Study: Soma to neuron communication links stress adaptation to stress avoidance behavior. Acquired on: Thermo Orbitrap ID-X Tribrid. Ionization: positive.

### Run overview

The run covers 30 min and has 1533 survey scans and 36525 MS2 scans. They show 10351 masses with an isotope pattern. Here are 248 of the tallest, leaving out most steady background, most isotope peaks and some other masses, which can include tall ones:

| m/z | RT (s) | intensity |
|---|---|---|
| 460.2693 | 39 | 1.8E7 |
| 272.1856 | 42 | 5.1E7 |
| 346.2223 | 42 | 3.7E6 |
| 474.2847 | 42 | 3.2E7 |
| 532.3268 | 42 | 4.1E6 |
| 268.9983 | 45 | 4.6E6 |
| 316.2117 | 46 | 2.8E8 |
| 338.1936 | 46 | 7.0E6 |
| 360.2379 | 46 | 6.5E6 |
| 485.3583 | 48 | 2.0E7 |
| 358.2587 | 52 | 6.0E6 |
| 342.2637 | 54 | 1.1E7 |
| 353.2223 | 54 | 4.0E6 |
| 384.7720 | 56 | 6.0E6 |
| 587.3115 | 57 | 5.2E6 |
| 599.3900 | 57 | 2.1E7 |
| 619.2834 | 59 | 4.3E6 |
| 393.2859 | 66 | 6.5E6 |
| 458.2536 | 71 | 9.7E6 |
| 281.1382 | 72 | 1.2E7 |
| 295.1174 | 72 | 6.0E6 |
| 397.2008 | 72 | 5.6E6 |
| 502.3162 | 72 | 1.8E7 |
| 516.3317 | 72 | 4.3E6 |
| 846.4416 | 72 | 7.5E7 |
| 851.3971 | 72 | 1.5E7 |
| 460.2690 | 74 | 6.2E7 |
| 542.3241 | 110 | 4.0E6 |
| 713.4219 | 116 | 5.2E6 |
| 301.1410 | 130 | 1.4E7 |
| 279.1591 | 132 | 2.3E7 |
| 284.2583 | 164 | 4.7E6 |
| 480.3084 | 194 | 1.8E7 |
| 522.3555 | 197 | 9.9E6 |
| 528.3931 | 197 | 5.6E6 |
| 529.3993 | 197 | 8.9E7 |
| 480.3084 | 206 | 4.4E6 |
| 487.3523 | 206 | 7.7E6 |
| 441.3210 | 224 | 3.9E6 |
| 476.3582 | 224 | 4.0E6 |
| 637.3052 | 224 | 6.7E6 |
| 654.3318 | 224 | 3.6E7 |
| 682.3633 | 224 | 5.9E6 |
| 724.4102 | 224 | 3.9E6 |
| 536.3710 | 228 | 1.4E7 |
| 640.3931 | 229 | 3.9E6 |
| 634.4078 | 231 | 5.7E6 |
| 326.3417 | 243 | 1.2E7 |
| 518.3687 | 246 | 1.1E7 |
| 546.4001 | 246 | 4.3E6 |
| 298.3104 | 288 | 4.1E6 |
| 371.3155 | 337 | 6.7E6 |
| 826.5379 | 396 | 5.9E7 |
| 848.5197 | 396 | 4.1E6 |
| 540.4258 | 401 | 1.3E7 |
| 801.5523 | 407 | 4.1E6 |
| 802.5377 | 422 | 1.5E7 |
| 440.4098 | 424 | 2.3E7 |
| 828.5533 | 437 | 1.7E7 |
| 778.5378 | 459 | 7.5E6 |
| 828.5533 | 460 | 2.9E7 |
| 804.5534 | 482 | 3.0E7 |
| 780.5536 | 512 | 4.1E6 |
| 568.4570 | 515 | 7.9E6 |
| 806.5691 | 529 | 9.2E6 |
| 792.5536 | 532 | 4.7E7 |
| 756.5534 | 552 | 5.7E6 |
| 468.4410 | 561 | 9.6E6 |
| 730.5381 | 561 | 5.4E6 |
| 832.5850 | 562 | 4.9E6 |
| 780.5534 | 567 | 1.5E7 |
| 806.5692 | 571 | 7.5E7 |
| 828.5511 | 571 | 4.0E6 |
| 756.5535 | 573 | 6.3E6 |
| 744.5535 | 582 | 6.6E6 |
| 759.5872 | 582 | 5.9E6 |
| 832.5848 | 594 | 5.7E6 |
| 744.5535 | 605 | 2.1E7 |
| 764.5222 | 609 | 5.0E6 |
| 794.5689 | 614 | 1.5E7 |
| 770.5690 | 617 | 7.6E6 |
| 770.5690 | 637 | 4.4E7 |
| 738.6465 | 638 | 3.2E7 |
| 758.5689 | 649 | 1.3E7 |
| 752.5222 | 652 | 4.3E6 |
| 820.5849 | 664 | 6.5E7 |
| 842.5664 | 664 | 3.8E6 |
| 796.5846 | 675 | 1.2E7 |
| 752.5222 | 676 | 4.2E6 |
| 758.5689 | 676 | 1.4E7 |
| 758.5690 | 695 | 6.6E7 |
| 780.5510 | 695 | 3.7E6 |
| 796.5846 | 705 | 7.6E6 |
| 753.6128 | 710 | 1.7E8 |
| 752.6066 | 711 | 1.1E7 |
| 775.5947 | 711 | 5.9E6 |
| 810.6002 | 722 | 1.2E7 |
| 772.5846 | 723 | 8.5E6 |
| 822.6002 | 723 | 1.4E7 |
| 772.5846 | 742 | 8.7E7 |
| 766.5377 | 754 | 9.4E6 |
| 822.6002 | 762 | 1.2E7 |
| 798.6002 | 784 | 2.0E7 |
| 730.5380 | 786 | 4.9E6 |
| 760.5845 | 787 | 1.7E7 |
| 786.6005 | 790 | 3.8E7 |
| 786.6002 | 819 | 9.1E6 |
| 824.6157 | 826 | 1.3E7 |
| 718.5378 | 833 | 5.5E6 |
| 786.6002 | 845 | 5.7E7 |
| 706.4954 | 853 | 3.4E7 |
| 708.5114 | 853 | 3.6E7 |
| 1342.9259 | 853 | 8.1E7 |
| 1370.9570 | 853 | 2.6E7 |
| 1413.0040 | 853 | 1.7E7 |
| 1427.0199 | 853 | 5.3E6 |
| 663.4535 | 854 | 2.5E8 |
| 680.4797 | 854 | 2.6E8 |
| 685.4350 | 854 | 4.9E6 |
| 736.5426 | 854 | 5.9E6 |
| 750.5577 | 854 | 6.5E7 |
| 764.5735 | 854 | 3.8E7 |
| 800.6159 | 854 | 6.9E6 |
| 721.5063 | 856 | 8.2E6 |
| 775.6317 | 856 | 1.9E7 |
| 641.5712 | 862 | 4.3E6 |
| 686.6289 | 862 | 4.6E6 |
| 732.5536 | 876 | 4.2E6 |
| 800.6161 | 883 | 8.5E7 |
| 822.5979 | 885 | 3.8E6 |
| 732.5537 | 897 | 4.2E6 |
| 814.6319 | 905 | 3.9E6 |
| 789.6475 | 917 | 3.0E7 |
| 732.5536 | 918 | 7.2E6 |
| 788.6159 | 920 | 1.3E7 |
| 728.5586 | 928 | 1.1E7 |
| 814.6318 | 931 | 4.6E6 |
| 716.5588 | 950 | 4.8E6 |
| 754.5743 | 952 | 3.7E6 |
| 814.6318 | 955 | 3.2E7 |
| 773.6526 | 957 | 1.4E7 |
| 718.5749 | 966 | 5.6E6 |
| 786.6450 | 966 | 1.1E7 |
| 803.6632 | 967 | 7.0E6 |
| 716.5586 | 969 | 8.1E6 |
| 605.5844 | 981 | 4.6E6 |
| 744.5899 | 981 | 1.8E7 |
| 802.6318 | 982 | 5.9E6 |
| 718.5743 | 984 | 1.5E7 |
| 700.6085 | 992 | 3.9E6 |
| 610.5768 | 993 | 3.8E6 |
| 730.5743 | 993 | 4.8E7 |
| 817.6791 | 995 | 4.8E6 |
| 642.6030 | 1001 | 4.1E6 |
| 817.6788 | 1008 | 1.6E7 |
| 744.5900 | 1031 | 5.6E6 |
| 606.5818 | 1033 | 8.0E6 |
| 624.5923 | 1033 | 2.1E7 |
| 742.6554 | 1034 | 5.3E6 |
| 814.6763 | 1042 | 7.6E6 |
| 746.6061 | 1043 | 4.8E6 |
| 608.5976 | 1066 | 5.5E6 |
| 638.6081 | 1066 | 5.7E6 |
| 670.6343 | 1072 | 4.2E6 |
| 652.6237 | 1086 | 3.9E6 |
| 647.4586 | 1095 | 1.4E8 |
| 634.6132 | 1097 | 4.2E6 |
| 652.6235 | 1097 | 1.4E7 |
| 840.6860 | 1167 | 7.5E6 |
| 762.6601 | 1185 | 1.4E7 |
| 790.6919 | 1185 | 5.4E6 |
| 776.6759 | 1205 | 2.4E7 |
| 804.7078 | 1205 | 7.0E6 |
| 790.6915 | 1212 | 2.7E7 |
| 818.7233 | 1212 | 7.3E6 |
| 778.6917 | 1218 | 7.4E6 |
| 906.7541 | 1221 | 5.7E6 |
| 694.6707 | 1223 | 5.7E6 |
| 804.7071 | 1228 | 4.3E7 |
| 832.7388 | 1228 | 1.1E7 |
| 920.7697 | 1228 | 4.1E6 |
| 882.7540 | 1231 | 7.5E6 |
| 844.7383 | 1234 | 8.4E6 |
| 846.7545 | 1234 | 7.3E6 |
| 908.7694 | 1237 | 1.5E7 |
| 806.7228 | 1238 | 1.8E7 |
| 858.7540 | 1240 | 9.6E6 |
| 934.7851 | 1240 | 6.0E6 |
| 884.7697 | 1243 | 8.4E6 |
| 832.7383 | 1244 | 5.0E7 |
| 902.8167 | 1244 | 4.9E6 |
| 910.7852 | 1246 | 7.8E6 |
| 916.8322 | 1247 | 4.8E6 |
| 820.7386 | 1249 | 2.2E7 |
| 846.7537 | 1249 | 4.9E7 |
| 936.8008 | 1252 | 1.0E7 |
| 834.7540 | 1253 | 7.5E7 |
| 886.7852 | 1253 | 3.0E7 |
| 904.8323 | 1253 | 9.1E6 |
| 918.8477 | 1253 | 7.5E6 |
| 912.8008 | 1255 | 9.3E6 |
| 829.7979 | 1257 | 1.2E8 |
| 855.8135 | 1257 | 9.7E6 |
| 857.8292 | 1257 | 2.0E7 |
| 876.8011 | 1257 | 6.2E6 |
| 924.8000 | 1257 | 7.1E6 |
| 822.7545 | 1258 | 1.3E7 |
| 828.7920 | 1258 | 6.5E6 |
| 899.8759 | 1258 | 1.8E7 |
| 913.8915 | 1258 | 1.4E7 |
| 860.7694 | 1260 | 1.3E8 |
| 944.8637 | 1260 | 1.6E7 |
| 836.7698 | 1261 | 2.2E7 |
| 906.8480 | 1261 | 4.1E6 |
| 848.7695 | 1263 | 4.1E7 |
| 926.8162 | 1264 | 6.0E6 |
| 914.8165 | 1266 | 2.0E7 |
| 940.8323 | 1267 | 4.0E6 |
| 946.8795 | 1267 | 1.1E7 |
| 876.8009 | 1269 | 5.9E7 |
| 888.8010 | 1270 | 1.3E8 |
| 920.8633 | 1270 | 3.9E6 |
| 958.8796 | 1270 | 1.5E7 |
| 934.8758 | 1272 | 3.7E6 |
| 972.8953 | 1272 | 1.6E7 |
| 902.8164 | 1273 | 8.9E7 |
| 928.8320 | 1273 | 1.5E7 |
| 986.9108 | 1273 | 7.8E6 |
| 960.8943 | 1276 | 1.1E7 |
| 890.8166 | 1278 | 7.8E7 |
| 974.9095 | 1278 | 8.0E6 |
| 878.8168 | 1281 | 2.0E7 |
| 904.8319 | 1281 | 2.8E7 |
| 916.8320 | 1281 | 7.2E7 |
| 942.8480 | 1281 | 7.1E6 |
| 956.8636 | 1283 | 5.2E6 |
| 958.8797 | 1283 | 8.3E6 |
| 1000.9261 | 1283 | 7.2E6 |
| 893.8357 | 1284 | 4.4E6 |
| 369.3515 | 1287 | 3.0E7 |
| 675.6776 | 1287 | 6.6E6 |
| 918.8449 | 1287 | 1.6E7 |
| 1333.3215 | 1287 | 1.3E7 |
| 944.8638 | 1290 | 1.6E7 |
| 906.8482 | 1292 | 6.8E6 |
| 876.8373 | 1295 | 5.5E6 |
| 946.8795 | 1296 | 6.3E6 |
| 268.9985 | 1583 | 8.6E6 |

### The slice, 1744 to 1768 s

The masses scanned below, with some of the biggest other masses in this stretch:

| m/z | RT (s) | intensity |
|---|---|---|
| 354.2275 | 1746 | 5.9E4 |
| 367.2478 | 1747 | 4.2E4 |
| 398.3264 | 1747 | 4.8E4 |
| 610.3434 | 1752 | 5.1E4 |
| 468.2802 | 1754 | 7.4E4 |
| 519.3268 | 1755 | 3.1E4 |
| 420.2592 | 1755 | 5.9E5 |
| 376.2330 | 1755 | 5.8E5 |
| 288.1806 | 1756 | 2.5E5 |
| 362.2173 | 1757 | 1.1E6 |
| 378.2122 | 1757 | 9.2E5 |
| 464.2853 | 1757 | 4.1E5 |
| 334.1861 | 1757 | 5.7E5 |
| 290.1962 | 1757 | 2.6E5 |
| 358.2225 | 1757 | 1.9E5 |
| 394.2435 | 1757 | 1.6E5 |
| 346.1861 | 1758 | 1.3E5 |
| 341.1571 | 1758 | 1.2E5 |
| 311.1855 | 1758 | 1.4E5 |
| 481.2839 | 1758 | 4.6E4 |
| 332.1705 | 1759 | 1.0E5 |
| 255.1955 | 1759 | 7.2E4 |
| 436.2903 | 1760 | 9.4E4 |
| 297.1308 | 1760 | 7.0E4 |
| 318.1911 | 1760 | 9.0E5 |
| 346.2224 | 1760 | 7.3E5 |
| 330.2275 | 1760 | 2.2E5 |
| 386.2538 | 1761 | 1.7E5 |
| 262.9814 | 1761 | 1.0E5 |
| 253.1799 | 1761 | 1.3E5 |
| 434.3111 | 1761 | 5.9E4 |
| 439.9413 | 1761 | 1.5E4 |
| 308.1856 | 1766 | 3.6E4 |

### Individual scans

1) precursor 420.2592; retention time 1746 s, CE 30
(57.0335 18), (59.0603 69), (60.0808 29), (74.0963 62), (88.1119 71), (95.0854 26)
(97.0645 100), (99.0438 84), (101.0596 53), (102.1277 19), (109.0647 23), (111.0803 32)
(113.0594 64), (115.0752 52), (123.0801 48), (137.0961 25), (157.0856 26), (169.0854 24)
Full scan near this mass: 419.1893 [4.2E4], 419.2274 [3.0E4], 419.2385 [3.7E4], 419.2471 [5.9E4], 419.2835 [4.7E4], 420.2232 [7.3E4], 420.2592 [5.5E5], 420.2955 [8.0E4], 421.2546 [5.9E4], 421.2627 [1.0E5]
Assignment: Best ion formula, uncertain: C20H38NO8+. Confidence 0.88.
Peak formulas, by exact mass: 57.0335 C3H5O+ | 95.0854 C7H11+ | 97.0645 C6H9O+ | 99.0438 C5H7O2+ | 101.0596 C5H9O2+ | 109.0647 C7H9O+ | 111.0803 C7H11O+ | 113.0594 C6H9O2+ | 115.0752 C6H11O2+ | 123.0801 C8H11O+ | 137.0961 C9H13O+ | 157.0856 C8H13O3+ | 169.0854 C9H13O3+

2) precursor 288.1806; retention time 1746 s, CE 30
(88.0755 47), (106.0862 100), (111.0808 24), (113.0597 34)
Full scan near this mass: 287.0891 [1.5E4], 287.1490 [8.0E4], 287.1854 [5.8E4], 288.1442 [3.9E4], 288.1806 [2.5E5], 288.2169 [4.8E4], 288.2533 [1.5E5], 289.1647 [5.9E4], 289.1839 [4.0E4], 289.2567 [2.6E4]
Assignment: Composition C14H26NO5+; not identified further. Confidence 0.97.
Peak formulas, by exact mass: 88.0755 C4H10NO+ | 106.0862 C4H12NO2+ (loss of C10H14O3) | 111.0808 C7H11O+ (loss of C7H15NO4) | 113.0597 C6H9O2+ (loss of C8H17NO3)

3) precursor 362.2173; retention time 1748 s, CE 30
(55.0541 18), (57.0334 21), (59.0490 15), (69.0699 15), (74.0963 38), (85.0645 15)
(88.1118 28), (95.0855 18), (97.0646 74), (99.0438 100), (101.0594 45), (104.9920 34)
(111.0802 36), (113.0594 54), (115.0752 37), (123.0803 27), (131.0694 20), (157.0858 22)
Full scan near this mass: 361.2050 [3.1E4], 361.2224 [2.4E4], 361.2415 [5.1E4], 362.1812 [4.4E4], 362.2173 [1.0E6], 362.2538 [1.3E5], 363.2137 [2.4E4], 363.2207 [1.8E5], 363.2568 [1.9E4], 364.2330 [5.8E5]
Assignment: Composition C17H32NO7+; not identified further. Confidence 0.98.
Peak formulas, by exact mass: 55.0541 C4H7+ | 57.0334 C3H5O+ | 59.0490 C3H7O+ | 69.0699 C5H9+ | 85.0645 C5H9O+ | 95.0855 C7H11+ | 97.0646 C6H9O+ | 99.0438 C5H7O2+ | 101.0594 C5H9O2+ | 111.0802 C7H11O+ | 113.0594 C6H9O2+ | 115.0752 C6H11O2+ | 123.0803 C8H11O+ | 131.0694 C6H11O3+ | 157.0858 C8H13O3+

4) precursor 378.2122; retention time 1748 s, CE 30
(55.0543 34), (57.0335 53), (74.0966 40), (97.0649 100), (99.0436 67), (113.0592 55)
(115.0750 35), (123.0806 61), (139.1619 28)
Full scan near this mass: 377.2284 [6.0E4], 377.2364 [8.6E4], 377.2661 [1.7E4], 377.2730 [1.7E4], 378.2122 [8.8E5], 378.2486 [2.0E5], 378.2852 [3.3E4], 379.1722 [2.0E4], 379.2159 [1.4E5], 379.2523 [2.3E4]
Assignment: Composition C17H32NO8+; not identified further. Confidence 0.98.
Peak formulas, by exact mass: 55.0543 C4H7+ | 57.0335 C3H5O+ | 97.0649 C6H9O+ | 99.0436 C5H7O2+ | 113.0592 C6H9O2+ | 115.0750 C6H11O2+ | 123.0806 C8H11O+

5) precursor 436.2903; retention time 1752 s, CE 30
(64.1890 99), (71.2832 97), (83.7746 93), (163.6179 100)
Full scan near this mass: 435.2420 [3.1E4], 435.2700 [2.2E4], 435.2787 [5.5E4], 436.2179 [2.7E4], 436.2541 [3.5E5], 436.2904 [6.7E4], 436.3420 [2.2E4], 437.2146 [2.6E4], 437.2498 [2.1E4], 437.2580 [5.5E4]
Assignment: Best ion formula, uncertain: C21H42NO8+. This ion alone may not settle the call. Much of the strong signal is not assigned to this ion. The spectrum may be mixed.

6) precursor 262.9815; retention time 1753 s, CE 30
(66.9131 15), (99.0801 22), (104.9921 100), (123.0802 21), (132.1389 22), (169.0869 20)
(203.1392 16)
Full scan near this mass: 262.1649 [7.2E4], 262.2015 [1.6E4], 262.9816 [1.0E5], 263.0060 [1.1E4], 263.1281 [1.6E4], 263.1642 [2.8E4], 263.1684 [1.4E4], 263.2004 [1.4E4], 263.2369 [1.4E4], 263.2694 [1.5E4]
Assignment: No annotation. The spectrum may be mixed.

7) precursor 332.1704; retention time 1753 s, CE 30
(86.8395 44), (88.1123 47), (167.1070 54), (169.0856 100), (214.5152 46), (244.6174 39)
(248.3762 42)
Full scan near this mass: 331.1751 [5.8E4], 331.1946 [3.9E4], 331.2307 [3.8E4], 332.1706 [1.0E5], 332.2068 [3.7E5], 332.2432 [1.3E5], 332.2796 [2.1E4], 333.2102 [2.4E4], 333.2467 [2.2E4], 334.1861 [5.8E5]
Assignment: Best ion formula, uncertain: C15H26NO7+. Confidence 0.66. The spectrum may be mixed.
Peak formulas, by exact mass: 88.1123 C5H14N+ | 167.1070 C10H15O2+ (loss of C5H11NO5) | 169.0856 C9H13O3+ (loss of C6H13NO4)

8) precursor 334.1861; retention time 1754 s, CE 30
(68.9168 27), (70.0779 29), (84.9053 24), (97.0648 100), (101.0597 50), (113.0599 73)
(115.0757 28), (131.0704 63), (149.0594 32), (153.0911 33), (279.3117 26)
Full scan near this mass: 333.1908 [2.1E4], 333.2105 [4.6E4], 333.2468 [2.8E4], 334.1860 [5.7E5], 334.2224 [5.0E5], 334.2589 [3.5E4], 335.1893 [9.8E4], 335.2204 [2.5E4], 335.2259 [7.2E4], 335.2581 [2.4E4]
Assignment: Ion C15H28NO7+, likely [M+NH4]+ of C15H24O7; structure open. This scan alone may not settle the call. Confidence 0.75. The spectrum may be mixed.
Peak formulas, by exact mass: 97.0648 C6H9O+ | 101.0597 C5H9O2+ | 113.0599 C6H9O2+ | 115.0757 C6H11O2+ | 131.0704 C6H11O3+ | 149.0594 C9H9O2+ | 153.0911 C9H13O2+ (loss of C6H15NO5)

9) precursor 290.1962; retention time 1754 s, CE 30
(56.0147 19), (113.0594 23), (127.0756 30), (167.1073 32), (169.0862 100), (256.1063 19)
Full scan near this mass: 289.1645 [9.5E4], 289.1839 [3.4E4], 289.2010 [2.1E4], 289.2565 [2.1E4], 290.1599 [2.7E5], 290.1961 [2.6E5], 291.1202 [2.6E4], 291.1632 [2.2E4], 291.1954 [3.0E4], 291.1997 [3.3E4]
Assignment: Best ion formula, uncertain: C14H28NO5+. This scan alone may not settle the call. Much of the strong signal is not assigned to this ion. The spectrum may be mixed.

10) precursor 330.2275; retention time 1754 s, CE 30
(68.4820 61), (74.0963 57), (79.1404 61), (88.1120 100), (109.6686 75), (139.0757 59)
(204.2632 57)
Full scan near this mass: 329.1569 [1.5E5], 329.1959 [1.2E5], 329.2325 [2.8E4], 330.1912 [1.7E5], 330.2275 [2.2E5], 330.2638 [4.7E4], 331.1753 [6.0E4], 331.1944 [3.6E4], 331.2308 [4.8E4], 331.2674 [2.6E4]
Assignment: Best ion formula, uncertain: C17H32NO5+. Much of the strong signal is not assigned to this ion. The spectrum may be mixed.

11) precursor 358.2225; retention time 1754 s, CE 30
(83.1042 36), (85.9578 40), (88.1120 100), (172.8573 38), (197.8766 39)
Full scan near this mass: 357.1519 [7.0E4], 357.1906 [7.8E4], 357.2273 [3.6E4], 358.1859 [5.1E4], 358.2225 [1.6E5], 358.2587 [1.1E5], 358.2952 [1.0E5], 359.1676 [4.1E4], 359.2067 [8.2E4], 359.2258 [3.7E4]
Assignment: Best ion formula, uncertain: C18H32NO6+. This scan alone may not settle the call. Much of the strong signal is not assigned to this ion. The spectrum may be mixed.

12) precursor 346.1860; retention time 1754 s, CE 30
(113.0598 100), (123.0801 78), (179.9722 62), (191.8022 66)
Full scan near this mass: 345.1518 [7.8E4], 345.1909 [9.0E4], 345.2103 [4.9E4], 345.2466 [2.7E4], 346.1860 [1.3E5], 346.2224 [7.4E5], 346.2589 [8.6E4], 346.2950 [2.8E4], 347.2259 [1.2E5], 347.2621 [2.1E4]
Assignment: Best ion formula, uncertain: C16H28NO7+. This scan alone may not settle the call. Confidence 0.86. The spectrum may be mixed.
Peak formulas, by exact mass: 113.0598 C6H9O2+ | 123.0801 C8H11O+

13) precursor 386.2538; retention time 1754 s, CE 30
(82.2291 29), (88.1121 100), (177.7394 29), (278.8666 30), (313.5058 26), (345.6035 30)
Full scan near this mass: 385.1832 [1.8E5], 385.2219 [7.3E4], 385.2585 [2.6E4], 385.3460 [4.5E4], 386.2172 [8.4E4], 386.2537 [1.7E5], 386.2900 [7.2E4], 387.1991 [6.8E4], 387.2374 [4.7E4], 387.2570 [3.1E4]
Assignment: Best ion formula, uncertain: C20H36NO6+. This scan alone may not settle the call. Much of the strong signal is not assigned to this ion. The spectrum may be mixed.

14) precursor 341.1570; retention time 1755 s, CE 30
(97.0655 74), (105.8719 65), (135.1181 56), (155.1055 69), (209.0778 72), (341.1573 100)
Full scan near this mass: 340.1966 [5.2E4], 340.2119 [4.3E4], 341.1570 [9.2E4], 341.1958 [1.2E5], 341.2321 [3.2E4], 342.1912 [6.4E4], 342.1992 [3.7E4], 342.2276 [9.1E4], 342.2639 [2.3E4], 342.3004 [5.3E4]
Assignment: Composition C15H26NaO7+; not identified further. This ion alone may not settle the call. Confidence 0.90.
Peak formulas, by exact mass: 97.0655 C6H9O+ | 155.1055 C9H15O2+ (loss of C6H11NaO5) | 209.0778 C9H14NaO4+ (loss of C6H12O3) | 341.1573 C15H26NaO7+ (precursor)

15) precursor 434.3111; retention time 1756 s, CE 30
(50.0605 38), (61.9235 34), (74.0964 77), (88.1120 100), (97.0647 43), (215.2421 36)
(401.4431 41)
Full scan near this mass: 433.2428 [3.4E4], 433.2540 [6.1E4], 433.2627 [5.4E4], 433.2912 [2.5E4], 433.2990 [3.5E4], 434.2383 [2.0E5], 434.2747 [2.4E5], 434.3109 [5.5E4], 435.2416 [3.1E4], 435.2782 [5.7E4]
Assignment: Best ion formula, uncertain: C22H44NO7+. This ion alone may not settle the call. Confidence 0.76. The spectrum may be mixed.
Peak formulas, by exact mass: 74.0964 C4H12N+ | 88.1120 C5H14N+ | 97.0647 C6H9O+

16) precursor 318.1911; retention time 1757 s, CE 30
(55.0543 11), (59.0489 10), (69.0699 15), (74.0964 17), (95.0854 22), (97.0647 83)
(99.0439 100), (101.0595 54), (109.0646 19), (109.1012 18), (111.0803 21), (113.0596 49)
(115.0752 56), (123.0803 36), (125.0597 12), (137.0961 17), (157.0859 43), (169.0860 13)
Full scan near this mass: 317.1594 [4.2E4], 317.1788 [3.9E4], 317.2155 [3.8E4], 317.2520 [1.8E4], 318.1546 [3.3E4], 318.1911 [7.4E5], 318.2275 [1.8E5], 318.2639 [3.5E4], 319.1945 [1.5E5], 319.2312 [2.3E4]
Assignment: Composition C15H28NO6+; not identified further. Confidence 0.94.
Peak formulas, by exact mass: 55.0543 C4H7+ | 59.0489 C3H7O+ | 69.0699 C5H9+ | 95.0854 C7H11+ | 97.0647 C6H9O+ | 99.0439 C5H7O2+ | 101.0595 C5H9O2+ | 109.0646 C7H9O+ | 109.1012 C8H13+ | 111.0803 C7H11O+ | 113.0596 C6H9O2+ | 115.0752 C6H11O2+ | 123.0803 C8H11O+ (loss of C7H17NO5) | 125.0597 C7H9O2+ (loss of C8H19NO4) | 137.0961 C9H13O+ (loss of C6H15NO5) | 157.0859 C8H13O3+ (loss of C7H15NO3) | 169.0860 C9H13O3+ (loss of C6H15NO3)

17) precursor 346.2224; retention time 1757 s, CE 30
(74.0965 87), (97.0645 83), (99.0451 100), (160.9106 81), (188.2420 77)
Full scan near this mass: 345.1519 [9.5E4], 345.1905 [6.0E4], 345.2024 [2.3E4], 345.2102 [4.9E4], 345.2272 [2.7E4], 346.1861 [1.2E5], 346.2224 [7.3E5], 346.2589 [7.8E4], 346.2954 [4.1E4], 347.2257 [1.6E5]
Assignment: Best ion formula, uncertain: C17H32NO6+. This scan alone may not settle the call.

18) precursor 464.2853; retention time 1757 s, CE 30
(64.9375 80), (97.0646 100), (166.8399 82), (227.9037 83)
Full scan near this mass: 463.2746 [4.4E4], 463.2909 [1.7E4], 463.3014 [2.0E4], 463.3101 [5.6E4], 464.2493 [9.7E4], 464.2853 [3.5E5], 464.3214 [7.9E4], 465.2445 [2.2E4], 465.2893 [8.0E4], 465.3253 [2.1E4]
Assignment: Best ion formula, uncertain: C22H42NO9+. This ion alone may not settle the call. Much of the strong signal is not assigned to this ion.

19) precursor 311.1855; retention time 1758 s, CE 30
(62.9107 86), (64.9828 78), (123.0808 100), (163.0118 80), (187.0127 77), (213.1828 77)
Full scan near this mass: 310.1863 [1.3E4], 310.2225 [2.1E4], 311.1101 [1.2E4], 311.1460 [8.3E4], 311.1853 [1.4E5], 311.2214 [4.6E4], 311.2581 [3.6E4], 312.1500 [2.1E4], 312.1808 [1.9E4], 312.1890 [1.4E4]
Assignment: Best ion formula, uncertain: C17H27O5+. This ion alone may not settle the call. Much of the strong signal is not assigned to this ion. The spectrum may be mixed.

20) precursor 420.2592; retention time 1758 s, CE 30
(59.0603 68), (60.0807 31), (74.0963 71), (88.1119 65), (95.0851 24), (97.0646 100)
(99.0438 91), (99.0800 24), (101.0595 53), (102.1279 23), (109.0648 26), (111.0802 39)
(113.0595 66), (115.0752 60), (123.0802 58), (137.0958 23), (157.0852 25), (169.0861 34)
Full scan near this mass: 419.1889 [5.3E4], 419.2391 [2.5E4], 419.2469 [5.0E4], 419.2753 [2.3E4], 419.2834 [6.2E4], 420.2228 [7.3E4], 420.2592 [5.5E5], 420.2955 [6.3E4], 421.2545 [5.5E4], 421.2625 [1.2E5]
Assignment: Best ion formula, uncertain: C20H38NO8+. Confidence 0.88.
Peak formulas, by exact mass: 95.0851 C7H11+ | 97.0646 C6H9O+ | 99.0438 C5H7O2+ | 99.0800 C6H11O+ | 101.0595 C5H9O2+ | 109.0648 C7H9O+ | 111.0802 C7H11O+ | 113.0595 C6H9O2+ | 115.0752 C6H11O2+ | 123.0802 C8H11O+ | 137.0958 C9H13O+ | 157.0852 C8H13O3+ | 169.0861 C9H13O3+

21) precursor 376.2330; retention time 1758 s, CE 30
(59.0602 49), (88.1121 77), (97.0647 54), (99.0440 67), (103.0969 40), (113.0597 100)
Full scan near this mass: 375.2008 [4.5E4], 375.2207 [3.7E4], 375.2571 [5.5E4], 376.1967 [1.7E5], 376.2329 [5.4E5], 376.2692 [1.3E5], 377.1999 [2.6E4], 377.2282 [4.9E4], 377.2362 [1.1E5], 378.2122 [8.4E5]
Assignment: Best ion formula, uncertain: C18H34NO7+. This scan alone may not settle the call. Confidence 0.87.
Peak formulas, by exact mass: 88.1121 C5H14N+ | 97.0647 C6H9O+ | 99.0440 C5H7O2+ | 113.0597 C6H9O2+

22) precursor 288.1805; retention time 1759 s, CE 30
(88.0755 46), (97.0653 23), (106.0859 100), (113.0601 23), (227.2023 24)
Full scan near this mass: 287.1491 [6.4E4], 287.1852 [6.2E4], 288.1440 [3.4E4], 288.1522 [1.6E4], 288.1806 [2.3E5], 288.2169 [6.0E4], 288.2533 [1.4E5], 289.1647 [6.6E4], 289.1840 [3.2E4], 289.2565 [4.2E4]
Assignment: Composition C14H26NO5+; not identified further. Confidence 0.96.
Peak formulas, by exact mass: 88.0755 C4H10NO+ | 97.0653 C6H9O+ (loss of C8H17NO4) | 106.0859 C4H12NO2+ (loss of C10H14O3) | 113.0601 C6H9O2+ (loss of C8H17NO3)

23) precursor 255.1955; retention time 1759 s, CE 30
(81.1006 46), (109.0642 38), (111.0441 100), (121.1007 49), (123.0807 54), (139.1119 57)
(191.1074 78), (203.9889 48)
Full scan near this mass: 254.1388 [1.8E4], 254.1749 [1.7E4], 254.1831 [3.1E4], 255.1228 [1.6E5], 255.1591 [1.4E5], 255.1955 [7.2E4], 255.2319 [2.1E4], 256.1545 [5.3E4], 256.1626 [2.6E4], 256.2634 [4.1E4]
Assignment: Composition C15H27O3+; not identified further. Confidence 0.99.
Peak formulas, by exact mass: 109.0642 C7H9O+ (loss of C8H18O2) | 111.0441 C6H7O2+ (loss of C9H20O) | 121.1007 C9H13+ (loss of C6H14O3) | 123.0807 C8H11O+ (loss of C7H16O2) | 139.1119 C9H15O+ (loss of C6H12O2)
Chance of each structure for C15H26O3 [M+H]+: 6-Acetoxydihydrotheaspirane, CC(=O)OC1(C)CCCC(C)(C)C12CCC(C)O2: 0.46 | CCCCCC1(O)C(C)=C(C)C(=O)C1COCC: 0.07 | other: 0.47

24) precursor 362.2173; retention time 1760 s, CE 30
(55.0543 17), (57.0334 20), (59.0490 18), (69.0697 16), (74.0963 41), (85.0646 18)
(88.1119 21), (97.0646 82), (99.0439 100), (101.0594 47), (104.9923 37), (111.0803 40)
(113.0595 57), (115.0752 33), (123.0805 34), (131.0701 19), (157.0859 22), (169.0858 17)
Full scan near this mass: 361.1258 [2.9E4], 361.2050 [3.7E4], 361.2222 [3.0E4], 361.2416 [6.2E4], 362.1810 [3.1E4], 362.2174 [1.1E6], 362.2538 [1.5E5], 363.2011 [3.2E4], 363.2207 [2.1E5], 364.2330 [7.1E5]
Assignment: Composition C17H32NO7+; not identified further. Confidence 0.98.
Peak formulas, by exact mass: 55.0543 C4H7+ | 57.0334 C3H5O+ | 59.0490 C3H7O+ | 69.0697 C5H9+ | 85.0646 C5H9O+ | 97.0646 C6H9O+ | 99.0439 C5H7O2+ | 101.0594 C5H9O2+ | 111.0803 C7H11O+ | 113.0595 C6H9O2+ | 115.0752 C6H11O2+ | 123.0805 C8H11O+ | 131.0701 C6H11O3+ | 157.0859 C8H13O3+ | 169.0858 C9H13O3+ (loss of C8H19NO4)

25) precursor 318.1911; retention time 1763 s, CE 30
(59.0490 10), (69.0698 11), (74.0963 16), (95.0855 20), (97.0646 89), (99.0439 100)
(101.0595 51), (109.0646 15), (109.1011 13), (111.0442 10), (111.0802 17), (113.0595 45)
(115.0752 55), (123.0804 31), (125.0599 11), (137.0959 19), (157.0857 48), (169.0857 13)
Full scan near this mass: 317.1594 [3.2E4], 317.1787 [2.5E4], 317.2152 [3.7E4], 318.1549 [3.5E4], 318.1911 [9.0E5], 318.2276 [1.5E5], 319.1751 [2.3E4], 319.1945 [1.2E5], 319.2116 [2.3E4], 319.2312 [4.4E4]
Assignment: Composition C15H28NO6+; not identified further. Confidence 0.94.
Peak formulas, by exact mass: 59.0490 C3H7O+ | 69.0698 C5H9+ | 95.0855 C7H11+ | 97.0646 C6H9O+ | 99.0439 C5H7O2+ | 101.0595 C5H9O2+ | 109.0646 C7H9O+ | 109.1011 C8H13+ | 111.0442 C6H7O2+ | 111.0802 C7H11O+ | 113.0595 C6H9O2+ | 115.0752 C6H11O2+ | 123.0804 C8H11O+ (loss of C7H17NO5) | 125.0599 C7H9O2+ (loss of C8H19NO4) | 137.0959 C9H13O+ (loss of C6H15NO5) | 157.0857 C8H13O3+ (loss of C7H15NO3) | 169.0857 C9H13O3+ (loss of C6H15NO3)

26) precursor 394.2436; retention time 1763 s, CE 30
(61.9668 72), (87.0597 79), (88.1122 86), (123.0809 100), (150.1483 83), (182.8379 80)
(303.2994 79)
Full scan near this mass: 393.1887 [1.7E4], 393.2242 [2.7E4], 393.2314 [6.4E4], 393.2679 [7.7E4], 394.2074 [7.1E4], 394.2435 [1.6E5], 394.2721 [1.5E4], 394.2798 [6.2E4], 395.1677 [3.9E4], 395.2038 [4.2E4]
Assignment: Best ion formula, uncertain: C18H36NO8+. This ion alone may not settle the call. Much of the strong signal is not assigned to this ion.

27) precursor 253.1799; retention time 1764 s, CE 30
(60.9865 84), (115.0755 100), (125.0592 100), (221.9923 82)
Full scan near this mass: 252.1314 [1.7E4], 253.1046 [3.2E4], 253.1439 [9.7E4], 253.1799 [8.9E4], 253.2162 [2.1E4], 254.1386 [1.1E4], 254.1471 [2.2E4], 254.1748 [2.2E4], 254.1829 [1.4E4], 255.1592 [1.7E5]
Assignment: Composition C15H25O3+; not identified further. Confidence 0.94.
Peak formulas, by exact mass: 115.0755 C6H11O2+ (loss of C9H14O) | 125.0592 C7H9O2+ (loss of C8H16O)

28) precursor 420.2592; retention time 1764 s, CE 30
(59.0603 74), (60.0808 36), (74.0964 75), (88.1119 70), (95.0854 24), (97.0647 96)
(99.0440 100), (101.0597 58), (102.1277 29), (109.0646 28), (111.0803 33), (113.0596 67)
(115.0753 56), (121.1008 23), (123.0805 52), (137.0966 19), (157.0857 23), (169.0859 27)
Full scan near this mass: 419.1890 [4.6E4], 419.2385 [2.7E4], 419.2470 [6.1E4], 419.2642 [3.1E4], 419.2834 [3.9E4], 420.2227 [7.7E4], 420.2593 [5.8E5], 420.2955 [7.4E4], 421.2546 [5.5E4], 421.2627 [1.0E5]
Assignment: Best ion formula, uncertain: C20H38NO8+. Confidence 0.88.
Peak formulas, by exact mass: 95.0854 C7H11+ | 97.0647 C6H9O+ | 99.0440 C5H7O2+ | 101.0597 C5H9O2+ | 109.0646 C7H9O+ | 111.0803 C7H11O+ | 113.0596 C6H9O2+ | 115.0753 C6H11O2+ | 121.1008 C9H13+ | 123.0805 C8H11O+ | 137.0966 C9H13O+ | 157.0857 C8H13O3+ | 169.0859 C9H13O3+

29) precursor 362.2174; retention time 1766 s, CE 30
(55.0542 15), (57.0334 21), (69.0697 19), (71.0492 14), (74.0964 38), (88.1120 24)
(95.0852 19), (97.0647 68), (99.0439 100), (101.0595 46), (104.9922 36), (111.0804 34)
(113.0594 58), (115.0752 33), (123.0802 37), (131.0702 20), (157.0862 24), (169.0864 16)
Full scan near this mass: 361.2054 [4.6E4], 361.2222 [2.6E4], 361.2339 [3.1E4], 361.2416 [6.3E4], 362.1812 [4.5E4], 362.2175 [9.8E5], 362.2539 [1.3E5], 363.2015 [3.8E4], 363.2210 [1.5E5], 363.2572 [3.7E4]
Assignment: Composition C17H32NO7+; not identified further. Confidence 0.98.
Peak formulas, by exact mass: 55.0542 C4H7+ | 57.0334 C3H5O+ | 69.0697 C5H9+ | 71.0492 C4H7O+ | 95.0852 C7H11+ | 97.0647 C6H9O+ | 99.0439 C5H7O2+ | 101.0595 C5H9O2+ | 111.0804 C7H11O+ | 113.0594 C6H9O2+ | 115.0752 C6H11O2+ | 123.0802 C8H11O+ | 131.0702 C6H11O3+ | 157.0862 C8H13O3+ | 169.0864 C9H13O3+ (loss of C8H19NO4)

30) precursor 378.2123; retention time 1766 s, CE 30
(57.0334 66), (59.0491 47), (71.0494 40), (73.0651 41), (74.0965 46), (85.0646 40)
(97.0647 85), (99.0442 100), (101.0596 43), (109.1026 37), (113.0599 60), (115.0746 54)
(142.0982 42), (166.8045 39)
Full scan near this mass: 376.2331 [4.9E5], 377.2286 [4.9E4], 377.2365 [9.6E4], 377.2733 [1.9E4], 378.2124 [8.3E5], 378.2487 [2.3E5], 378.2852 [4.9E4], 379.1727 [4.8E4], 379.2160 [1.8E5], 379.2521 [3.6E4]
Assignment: Best ion formula, uncertain: C17H32NO8+. This scan alone may not settle the call. Confidence 0.89.
Peak formulas, by exact mass: 57.0334 C3H5O+ | 59.0491 C3H7O+ | 71.0494 C4H7O+ | 73.0651 C4H9O+ | 85.0646 C5H9O+ | 97.0647 C6H9O+ | 99.0442 C5H7O2+ | 101.0596 C5H9O2+ | 113.0599 C6H9O2+ | 115.0746 C6H11O2+

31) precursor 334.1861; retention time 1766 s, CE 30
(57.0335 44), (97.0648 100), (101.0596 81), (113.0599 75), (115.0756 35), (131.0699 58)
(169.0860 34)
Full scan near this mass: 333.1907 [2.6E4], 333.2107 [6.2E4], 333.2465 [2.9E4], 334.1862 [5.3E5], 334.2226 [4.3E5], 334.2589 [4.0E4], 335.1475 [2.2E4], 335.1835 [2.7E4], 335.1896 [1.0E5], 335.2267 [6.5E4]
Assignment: Composition C15H28NO7+; not identified further. Confidence 0.97.
Peak formulas, by exact mass: 57.0335 C3H5O+ | 97.0648 C6H9O+ | 101.0596 C5H9O2+ | 113.0599 C6H9O2+ | 115.0756 C6H11O2+ | 131.0699 C6H11O3+ | 169.0860 C9H13O3+ (loss of C6H15NO4)

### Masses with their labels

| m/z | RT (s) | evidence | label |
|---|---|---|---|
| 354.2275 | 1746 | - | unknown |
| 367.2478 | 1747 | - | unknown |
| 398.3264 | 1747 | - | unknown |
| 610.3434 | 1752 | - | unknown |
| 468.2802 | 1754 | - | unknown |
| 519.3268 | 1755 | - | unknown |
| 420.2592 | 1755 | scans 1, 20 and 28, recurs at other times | tentatively C20H38NO8+ (perhaps background, or a peak's tail) |
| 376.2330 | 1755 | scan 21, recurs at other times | tentatively C18H34NO7+ (perhaps background, or a peak's tail) |
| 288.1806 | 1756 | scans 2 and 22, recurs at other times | C14H26NO5+ (perhaps background, or a peak's tail) |
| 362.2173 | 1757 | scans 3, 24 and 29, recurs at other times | C17H32NO7+ (perhaps background, or a peak's tail) |
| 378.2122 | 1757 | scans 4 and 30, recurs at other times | C17H32NO8+ (perhaps background, or a peak's tail) |
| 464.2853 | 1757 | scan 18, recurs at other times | tentatively C22H42NO9+ (the spectrum may be mixed) (perhaps background, or a peak's tail) |
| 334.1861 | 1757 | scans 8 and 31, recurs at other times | probably C15H24O7 [M+NH4]+ (the spectrum may be mixed) (perhaps background, or a peak's tail) |
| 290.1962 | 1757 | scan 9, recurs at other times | tentatively C14H28NO5+ (the spectrum may be mixed) (perhaps background, or a peak's tail) |
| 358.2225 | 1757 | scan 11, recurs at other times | tentatively C18H32NO6+ (the spectrum may be mixed) (perhaps background, or a peak's tail) |
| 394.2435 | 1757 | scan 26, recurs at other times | tentatively C18H36NO8+ (the spectrum may be mixed) (perhaps background, or a peak's tail) |
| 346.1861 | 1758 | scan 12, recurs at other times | tentatively C16H28NO7+ (the spectrum may be mixed) (perhaps background, or a peak's tail) |
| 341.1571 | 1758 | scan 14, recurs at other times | probably C15H26NaO7+ (perhaps background, or a peak's tail) |
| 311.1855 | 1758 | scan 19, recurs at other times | tentatively C17H27O5+ (the spectrum may be mixed) (perhaps background, or a peak's tail) |
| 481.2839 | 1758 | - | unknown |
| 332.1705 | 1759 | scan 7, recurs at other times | tentatively C15H26NO7+ (the spectrum may be mixed) (perhaps background, or a peak's tail) |
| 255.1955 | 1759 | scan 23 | C15H27O3+ |
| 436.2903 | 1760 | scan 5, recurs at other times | tentatively C21H42NO8+ (the spectrum may be mixed) (perhaps background, or a peak's tail) |
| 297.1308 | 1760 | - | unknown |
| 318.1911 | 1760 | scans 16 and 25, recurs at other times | C15H28NO6+ (perhaps background, or a peak's tail) |
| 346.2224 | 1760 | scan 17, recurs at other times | tentatively C17H32NO6+ (perhaps background, or a peak's tail) |
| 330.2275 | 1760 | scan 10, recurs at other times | tentatively C17H32NO5+ (the spectrum may be mixed) (perhaps background, or a peak's tail) |
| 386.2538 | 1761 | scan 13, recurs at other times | tentatively C20H36NO6+ (the spectrum may be mixed) (perhaps background, or a peak's tail) |
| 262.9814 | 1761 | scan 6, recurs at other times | unknown (perhaps background, or a peak's tail) |
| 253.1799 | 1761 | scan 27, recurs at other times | C15H25O3+ (perhaps background, or a peak's tail) |
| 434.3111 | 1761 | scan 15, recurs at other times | tentatively C22H44NO7+ (the spectrum may be mixed) (perhaps background, or a peak's tail) |
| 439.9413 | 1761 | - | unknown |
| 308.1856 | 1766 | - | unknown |